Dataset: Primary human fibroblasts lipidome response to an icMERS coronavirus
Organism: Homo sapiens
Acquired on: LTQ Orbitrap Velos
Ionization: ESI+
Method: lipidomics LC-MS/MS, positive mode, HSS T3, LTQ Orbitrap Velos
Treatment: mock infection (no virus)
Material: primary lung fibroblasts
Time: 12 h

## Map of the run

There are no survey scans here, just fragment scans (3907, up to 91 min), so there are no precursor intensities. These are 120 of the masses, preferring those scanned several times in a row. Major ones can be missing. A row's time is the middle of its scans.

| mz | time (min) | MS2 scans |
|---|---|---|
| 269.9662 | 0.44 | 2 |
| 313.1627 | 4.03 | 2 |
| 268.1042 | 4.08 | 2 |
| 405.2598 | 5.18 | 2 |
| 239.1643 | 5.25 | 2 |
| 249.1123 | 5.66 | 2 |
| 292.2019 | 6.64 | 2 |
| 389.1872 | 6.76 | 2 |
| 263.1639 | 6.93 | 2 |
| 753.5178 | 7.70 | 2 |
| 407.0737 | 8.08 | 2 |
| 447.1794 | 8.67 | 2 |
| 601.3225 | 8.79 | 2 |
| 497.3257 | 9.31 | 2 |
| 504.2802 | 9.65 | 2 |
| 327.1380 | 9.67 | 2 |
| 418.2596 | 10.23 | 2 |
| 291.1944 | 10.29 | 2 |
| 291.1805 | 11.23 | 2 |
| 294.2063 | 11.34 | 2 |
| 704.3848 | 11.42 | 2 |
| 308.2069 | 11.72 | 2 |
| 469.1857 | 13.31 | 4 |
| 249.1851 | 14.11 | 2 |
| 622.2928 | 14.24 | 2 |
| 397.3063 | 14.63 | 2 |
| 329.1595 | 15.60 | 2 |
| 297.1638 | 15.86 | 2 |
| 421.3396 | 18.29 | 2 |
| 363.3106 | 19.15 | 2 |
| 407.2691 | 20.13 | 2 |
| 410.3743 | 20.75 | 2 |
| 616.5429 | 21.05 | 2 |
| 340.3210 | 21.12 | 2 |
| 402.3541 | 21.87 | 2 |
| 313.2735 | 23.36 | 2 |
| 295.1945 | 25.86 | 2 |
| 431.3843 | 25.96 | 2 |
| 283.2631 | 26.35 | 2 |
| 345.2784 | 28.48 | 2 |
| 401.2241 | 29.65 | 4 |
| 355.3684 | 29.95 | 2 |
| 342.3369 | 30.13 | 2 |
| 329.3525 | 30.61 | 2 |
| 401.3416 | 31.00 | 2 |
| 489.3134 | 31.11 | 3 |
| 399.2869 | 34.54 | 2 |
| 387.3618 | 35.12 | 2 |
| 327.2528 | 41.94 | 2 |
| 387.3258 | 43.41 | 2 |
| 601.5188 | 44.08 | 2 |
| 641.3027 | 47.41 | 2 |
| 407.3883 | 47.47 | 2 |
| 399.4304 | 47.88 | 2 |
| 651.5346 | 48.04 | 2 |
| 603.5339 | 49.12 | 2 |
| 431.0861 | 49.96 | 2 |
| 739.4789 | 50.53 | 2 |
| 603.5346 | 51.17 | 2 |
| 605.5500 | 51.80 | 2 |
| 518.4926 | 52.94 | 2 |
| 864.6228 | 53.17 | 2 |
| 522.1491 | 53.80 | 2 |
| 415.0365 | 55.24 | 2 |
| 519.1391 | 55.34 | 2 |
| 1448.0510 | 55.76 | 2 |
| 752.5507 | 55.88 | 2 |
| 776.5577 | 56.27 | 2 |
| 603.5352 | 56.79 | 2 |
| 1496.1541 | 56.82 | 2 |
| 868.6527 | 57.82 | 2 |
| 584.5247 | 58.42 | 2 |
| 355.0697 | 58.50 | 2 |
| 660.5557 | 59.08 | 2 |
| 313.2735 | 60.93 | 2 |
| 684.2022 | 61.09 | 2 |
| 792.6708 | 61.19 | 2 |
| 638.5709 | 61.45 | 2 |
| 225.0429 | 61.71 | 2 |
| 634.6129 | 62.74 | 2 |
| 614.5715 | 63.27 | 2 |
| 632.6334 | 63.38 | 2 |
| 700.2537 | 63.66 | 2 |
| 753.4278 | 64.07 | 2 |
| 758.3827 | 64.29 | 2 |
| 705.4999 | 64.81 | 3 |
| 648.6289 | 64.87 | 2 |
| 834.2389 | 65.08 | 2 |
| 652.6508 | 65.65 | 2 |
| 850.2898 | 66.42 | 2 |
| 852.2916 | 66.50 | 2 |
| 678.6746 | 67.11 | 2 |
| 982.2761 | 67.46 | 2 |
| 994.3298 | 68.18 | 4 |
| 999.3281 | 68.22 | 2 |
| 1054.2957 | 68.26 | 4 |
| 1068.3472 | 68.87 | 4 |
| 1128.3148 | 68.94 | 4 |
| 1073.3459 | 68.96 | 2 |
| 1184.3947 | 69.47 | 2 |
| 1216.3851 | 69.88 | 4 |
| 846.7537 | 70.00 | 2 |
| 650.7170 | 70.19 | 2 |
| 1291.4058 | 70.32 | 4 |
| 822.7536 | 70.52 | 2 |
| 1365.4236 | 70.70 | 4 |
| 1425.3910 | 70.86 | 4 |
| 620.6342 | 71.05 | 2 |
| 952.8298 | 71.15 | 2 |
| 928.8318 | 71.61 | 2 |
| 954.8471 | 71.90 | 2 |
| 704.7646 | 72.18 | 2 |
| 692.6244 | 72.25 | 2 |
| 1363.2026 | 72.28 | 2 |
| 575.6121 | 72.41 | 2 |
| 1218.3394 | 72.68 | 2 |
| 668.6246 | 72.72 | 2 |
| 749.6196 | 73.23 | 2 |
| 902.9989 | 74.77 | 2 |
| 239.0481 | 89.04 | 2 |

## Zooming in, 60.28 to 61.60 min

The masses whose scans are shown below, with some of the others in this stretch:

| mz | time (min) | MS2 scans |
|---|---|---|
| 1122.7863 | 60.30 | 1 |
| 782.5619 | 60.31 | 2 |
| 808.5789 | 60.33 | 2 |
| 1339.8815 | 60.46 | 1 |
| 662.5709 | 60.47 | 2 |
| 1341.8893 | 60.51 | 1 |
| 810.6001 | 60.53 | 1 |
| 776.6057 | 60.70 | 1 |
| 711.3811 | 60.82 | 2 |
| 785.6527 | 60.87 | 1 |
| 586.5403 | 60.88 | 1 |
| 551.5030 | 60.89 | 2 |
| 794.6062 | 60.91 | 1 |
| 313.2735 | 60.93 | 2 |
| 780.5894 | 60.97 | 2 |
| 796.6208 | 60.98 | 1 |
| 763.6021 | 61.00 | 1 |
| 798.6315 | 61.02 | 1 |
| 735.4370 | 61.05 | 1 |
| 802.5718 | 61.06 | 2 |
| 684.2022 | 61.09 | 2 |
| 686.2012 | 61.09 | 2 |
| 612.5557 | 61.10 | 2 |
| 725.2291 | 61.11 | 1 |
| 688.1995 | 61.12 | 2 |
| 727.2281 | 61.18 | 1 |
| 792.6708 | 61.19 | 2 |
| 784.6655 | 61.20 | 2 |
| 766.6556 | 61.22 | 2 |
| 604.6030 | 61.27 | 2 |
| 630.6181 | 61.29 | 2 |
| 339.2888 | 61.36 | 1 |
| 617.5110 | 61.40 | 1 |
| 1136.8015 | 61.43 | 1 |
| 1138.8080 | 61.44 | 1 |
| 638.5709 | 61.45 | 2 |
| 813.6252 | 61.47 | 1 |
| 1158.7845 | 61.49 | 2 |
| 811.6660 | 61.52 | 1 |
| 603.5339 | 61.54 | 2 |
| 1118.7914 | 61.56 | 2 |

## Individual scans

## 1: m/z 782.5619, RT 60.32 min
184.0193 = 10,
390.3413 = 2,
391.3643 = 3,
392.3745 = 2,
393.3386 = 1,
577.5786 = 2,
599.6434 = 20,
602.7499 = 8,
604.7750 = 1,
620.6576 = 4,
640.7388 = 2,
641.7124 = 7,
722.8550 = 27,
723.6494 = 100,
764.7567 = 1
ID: Composition C42H82NNaO8P+; not identified further. This scan alone may not settle the call. Some main peaks are unassigned, so the spectrum may be mixed.

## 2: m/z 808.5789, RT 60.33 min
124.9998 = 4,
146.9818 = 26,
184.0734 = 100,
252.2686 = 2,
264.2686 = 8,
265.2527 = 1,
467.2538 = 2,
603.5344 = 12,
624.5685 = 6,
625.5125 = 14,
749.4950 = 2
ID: Formula: undetermined. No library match. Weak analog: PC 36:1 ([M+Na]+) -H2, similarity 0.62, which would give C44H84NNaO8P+.

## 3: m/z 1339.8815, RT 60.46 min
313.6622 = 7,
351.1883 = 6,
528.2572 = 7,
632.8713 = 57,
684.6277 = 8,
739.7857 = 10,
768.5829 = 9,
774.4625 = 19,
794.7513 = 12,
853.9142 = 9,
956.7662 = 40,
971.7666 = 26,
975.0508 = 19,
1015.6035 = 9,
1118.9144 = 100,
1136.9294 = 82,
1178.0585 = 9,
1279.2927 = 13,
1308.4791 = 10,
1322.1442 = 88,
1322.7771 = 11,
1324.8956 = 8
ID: Tentative composition C68H127N2O23+. This ion alone may not settle the call.
Fragment ions: 971.7666 = C51H107N2O14+

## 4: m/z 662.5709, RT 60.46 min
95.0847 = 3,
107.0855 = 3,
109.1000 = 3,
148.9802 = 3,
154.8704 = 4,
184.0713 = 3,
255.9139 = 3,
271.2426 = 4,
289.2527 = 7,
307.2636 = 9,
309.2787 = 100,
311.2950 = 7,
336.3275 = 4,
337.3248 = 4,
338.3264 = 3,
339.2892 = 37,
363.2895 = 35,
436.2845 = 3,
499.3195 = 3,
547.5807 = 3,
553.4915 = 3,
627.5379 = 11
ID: Level 3: DG 18:1_20:3 | C41H72O5 | [M+NH4]+. Double-bond positions are not determined.
Fragment ions: 289.2527 = C20H33O+; 307.2636 = C20H35O2+; 309.2787 = C20H37O2+; 311.2950 = C20H39O2+; 336.3275 = C22H42NO+; 339.2892 = C21H39O3+; 363.2895 = C23H39O3+

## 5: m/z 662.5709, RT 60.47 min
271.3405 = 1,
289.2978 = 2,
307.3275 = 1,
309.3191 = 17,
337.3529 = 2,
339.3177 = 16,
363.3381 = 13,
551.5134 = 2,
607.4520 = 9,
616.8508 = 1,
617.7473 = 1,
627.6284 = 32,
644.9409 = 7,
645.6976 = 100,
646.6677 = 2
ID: Composition C41H76NO5+; not identified further. This scan alone may not settle the call. Some main peaks are unassigned, so the spectrum may be mixed.

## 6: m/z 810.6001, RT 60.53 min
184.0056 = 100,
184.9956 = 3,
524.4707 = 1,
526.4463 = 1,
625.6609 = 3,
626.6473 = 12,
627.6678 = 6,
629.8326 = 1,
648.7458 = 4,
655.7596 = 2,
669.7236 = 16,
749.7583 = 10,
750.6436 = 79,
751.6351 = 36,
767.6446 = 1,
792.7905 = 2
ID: Tentative composition C46H85NO8P+.

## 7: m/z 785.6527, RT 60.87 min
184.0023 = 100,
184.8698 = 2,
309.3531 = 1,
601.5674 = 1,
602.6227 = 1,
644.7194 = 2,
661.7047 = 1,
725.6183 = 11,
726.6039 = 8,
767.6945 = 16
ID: Tentative composition C45H90N2O6P+.

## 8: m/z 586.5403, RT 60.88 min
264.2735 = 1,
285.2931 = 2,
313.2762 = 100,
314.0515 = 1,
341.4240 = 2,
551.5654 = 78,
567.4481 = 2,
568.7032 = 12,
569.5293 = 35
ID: Composition C35H72NO5+; not identified further. Some main peaks are unassigned, so the spectrum may be mixed.

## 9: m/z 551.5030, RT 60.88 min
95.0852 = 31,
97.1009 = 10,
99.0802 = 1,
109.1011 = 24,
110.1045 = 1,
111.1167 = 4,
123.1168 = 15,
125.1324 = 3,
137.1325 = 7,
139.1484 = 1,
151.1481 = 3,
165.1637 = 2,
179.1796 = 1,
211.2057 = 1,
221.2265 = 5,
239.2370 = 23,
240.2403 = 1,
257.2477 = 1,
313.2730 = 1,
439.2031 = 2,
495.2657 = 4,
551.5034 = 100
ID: Composition C35H67O4+; not identified further. Class: Glycerolipids.
Fragment ions: 95.0852 = C7H11+; 97.1009 = C7H13+; 109.1011 = C8H13+; 111.1167 = C8H15+; 123.1168 = C9H15+; 125.1324 = C9H17+; 137.1325 = C10H17+; 151.1481 = C11H19+; 165.1637 = C12H21+; 221.2265 = C16H29+; 239.2370 = C16H31O+; 551.5034 = precursor

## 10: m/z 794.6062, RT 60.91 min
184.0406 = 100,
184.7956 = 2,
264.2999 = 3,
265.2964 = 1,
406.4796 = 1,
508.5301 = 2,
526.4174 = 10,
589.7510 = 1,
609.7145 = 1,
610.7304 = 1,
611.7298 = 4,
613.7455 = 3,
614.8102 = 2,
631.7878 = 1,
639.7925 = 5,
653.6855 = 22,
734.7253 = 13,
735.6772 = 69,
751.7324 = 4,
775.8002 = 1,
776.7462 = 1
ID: Tentative composition C46H85NO7P+. Some main peaks are unassigned, so the spectrum may be mixed.

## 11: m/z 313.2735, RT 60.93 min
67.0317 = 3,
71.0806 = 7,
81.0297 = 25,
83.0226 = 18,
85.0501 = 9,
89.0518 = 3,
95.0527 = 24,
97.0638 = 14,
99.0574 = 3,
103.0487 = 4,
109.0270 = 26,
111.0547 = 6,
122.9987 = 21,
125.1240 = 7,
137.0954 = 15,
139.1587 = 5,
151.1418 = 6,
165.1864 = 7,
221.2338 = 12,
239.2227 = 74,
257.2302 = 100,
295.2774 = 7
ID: Composition C19H37O3+; not identified further. This scan alone may not settle the call. Some main peaks are unassigned, so the spectrum may be mixed.

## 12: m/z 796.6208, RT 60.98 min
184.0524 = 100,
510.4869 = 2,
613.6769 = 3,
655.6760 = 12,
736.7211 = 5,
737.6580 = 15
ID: Likely formula C46H88NO8P ([M+H-H2O]+, ion C46H87NO7P+).

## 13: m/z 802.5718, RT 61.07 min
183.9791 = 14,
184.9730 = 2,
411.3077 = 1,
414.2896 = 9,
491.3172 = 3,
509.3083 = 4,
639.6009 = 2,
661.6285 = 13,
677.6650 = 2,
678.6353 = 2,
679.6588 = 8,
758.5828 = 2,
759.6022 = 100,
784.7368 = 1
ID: Tentative composition C45H82NNaO7P+. This scan alone may not settle the call.

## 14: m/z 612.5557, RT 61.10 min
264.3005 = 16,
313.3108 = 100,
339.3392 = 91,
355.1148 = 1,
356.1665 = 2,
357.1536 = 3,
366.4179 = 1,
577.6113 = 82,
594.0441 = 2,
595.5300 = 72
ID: Tentative composition C37H74NO5+.

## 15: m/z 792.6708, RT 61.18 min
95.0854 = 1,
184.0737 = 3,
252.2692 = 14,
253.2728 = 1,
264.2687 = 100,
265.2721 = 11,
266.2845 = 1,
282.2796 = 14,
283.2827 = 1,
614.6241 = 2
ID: A weak lead: HexCer 42:2;O2, C48H91NO8, [M+H-H2O]+.
Fragment ions: 252.2692 = C17H34N+; 264.2687 = C18H34N+; 282.2796 = C18H36NO+

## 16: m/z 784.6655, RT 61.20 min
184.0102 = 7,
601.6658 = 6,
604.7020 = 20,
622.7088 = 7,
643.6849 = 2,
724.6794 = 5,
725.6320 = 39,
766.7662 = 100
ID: Composition C46H90NO8+; not identified further. This scan alone may not settle the call. Some main peaks are unassigned, so the spectrum may be mixed.

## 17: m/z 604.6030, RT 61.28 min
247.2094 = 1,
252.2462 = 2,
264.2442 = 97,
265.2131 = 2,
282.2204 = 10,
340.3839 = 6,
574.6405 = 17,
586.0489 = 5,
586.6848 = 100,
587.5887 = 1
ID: Composition C40H78NO2+; not identified further. This scan alone may not settle the call. Some main peaks are unassigned, so the spectrum may be mixed.

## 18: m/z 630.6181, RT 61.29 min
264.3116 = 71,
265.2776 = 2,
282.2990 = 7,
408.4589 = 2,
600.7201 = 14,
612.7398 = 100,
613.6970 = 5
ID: Composition C42H80NO2+; not identified further. This scan alone may not settle the call. Some main peaks are unassigned, so the spectrum may be mixed.

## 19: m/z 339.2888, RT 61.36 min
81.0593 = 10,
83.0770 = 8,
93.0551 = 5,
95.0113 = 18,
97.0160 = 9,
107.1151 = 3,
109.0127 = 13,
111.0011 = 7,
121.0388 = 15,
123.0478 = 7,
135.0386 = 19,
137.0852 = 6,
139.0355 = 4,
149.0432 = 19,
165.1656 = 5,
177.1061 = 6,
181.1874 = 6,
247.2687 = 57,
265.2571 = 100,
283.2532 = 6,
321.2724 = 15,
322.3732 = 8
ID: Tentative composition C21H39O3+. This scan alone may not settle the call. Some main peaks are unassigned, so the spectrum may be mixed.

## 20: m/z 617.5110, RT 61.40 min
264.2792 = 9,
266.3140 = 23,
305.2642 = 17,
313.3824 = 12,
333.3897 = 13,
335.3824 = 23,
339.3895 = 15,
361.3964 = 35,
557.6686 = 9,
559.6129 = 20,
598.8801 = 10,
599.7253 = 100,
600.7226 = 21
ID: Composition C37H70NaO5+; not identified further. This scan alone may not settle the call.

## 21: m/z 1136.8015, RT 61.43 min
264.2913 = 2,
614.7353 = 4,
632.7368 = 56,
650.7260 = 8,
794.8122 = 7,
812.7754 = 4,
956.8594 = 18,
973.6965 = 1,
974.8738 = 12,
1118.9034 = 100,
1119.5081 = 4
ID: Tentative composition C60H114NO18+. This ion alone may not settle the call. Some main peaks are unassigned, so the spectrum may be mixed.

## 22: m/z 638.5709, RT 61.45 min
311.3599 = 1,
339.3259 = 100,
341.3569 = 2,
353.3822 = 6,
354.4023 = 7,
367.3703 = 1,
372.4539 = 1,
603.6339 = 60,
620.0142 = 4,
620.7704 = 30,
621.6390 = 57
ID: Reads as inorganic or metal-containing ion.

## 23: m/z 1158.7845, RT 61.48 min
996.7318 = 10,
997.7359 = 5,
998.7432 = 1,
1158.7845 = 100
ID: Tentatively CCCCCCCCCCCCCC=CC(O)C(COC1OC(CO)C(O)C(OC2OC(CO)C(O)C(O)C2O)C1OC1OC(CO)C(O)C(O)C1O)NC(=O)CCCCCCCCCCCCCCCCCCCCCCC or a related isomer (C60H113NO18, [M+Na]+). Class: Sphingolipids.
Fragment ions: 996.7318 = C54H103NNaO13+; 998.7432 = C54H105NNaO13+; 1158.7845 = precursor
Chance of each structure for C60H113NO18 [M+Na]+: CCCCCCCCCCCCCC=CC(O)C(COC1OC(CO)C(O)C(OC2OC(CO)C(O)C(O)C2O)C1OC1OC(CO)C(O)C(O)C1O)NC(=O)CCCCCCCCCCCCCCCCCCCCCCC 0.33; CCCCCCCCCCCCCC=CC(O)C(COC1OC(COC2OC(CO)C(OC3OC(CO)C(O)C(O)C3O)C(O)C2O)C(O)C(O)C1O)NC(=O)CCCCCCCCCCCCCCCCCCCCCCC 0.09; CCCCCCCCCCCCCC=CC(O)C(COC1OC(CO)C(OC2OC(CO)C(OC3OC(CO)C(O)C(O)C3O)C(O)C2O)C(O)C1O)NC(=O)CCCCCCCCCCCCCCCCCCCCCCC 0.07; iGb3Cer d18:1/24:0, CCCCCCCCCCCCCC=CC(O)C(COC1OC(CO)C(OC2OC(CO)C(O)C(OC3OC(CO)C(O)C(O)C3O)C2O)C(O)C1O)NC(=O)CCCCCCCCCCCCCCCCCCCCCCC 0.05; none of these 0.46

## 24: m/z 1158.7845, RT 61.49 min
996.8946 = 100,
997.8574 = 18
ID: Tentative composition C60H113NNaO18+. This scan alone may not settle the call.

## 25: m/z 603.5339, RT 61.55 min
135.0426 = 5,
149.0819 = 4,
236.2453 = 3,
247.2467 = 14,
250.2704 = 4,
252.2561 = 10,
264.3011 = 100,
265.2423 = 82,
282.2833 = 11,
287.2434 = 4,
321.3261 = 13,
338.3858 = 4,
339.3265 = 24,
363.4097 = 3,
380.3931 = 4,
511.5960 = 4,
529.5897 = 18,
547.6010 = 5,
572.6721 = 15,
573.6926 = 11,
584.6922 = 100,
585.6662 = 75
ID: Tentative composition C39H71O4+. Some main peaks are unassigned, so the spectrum may be mixed.

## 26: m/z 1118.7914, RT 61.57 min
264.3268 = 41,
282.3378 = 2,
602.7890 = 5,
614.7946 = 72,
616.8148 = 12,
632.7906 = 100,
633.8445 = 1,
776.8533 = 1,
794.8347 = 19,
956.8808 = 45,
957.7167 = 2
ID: Composition C60H112NO17+; not identified further. This scan alone may not settle the call. Some main peaks are unassigned, so the spectrum may be mixed.

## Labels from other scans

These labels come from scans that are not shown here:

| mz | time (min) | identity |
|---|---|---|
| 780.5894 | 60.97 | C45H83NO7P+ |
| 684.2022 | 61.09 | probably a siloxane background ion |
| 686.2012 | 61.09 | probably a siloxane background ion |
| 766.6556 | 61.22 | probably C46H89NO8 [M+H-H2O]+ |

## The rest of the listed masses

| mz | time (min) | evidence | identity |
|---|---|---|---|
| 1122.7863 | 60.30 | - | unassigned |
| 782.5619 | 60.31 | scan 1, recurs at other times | probably C42H82NNaO8P+ (the spectrum may be mixed) (perhaps background, or a peak's tail) |
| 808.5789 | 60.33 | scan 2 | unassigned |
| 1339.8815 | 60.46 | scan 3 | tentatively C68H127N2O23+ |
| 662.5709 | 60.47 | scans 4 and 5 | DG 18:1_20:3, C41H72O5 [M+NH4]+ |
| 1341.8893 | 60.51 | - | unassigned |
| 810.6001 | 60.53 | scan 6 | tentatively C46H85NO8P+ |
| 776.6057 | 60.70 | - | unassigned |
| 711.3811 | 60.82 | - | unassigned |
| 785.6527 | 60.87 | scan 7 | tentatively C45H90N2O6P+ |
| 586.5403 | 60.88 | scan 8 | probably C35H72NO5+ (the spectrum may be mixed) |
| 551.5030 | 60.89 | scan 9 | C35H67O4+ |
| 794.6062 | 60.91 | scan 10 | tentatively C46H85NO7P+ (the spectrum may be mixed) |
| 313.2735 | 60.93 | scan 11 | probably C19H37O3+ (the spectrum may be mixed) |
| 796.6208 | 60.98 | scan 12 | probably C46H88NO8P [M+H-H2O]+ |
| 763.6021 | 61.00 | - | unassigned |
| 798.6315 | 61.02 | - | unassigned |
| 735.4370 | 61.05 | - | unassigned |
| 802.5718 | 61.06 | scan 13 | tentatively C45H82NNaO7P+ |
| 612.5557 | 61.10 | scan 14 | tentatively C37H74NO5+ |
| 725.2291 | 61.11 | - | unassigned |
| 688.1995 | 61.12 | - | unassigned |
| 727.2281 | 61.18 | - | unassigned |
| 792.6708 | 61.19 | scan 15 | tentatively HexCer 42:2;O2, C48H91NO8 [M+H-H2O]+ |
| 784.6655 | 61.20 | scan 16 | probably C46H90NO8+ (the spectrum may be mixed) |
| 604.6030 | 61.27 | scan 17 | probably C40H78NO2+ (the spectrum may be mixed) |
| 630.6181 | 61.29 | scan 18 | probably C42H80NO2+ (the spectrum may be mixed) |
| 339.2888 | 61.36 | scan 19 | tentatively C21H39O3+ (the spectrum may be mixed) |
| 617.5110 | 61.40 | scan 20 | probably C37H70NaO5+ |
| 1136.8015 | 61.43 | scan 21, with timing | probably [M+H]+ of the molecule that gives 1158.7845 (C60H113NO18) |
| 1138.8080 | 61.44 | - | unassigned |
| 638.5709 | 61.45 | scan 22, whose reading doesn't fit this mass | unassigned |
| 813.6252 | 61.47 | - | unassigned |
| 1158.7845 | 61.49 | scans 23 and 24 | tentatively CCCCCCCCCCCCCC=CC(O)C(COC1OC(CO)C(O)C(OC2OC(CO)C(O)C(O)C2O)C1OC1OC(CO)C(O)C(O)C1O)NC(=O)CCCCCCCCCCCCCCCCCCCCCCC or an isomer, C60H113NO18 [M+Na]+ |
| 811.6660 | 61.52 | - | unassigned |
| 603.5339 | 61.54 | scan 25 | tentatively C39H71O4+ (the spectrum may be mixed) |
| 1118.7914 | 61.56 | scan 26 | probably C60H112NO17+ (the spectrum may be mixed) |

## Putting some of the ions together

- At 61.49 min, 2 masses probably come from one molecule, tentatively CCCCCCCCCCCCCC=CC(O)C(COC1OC(CO)C(O)C(OC2OC(CO)C(O)C(O)C2O)C1OC1OC(CO)C(O)C(O)C1O)NC(=O)CCCCCCCCCCCCCCCCCCCCCCC or an isomer (C60H113NO18): 1158.7845 [M+Na]+ and 1136.8015 [M+H]+.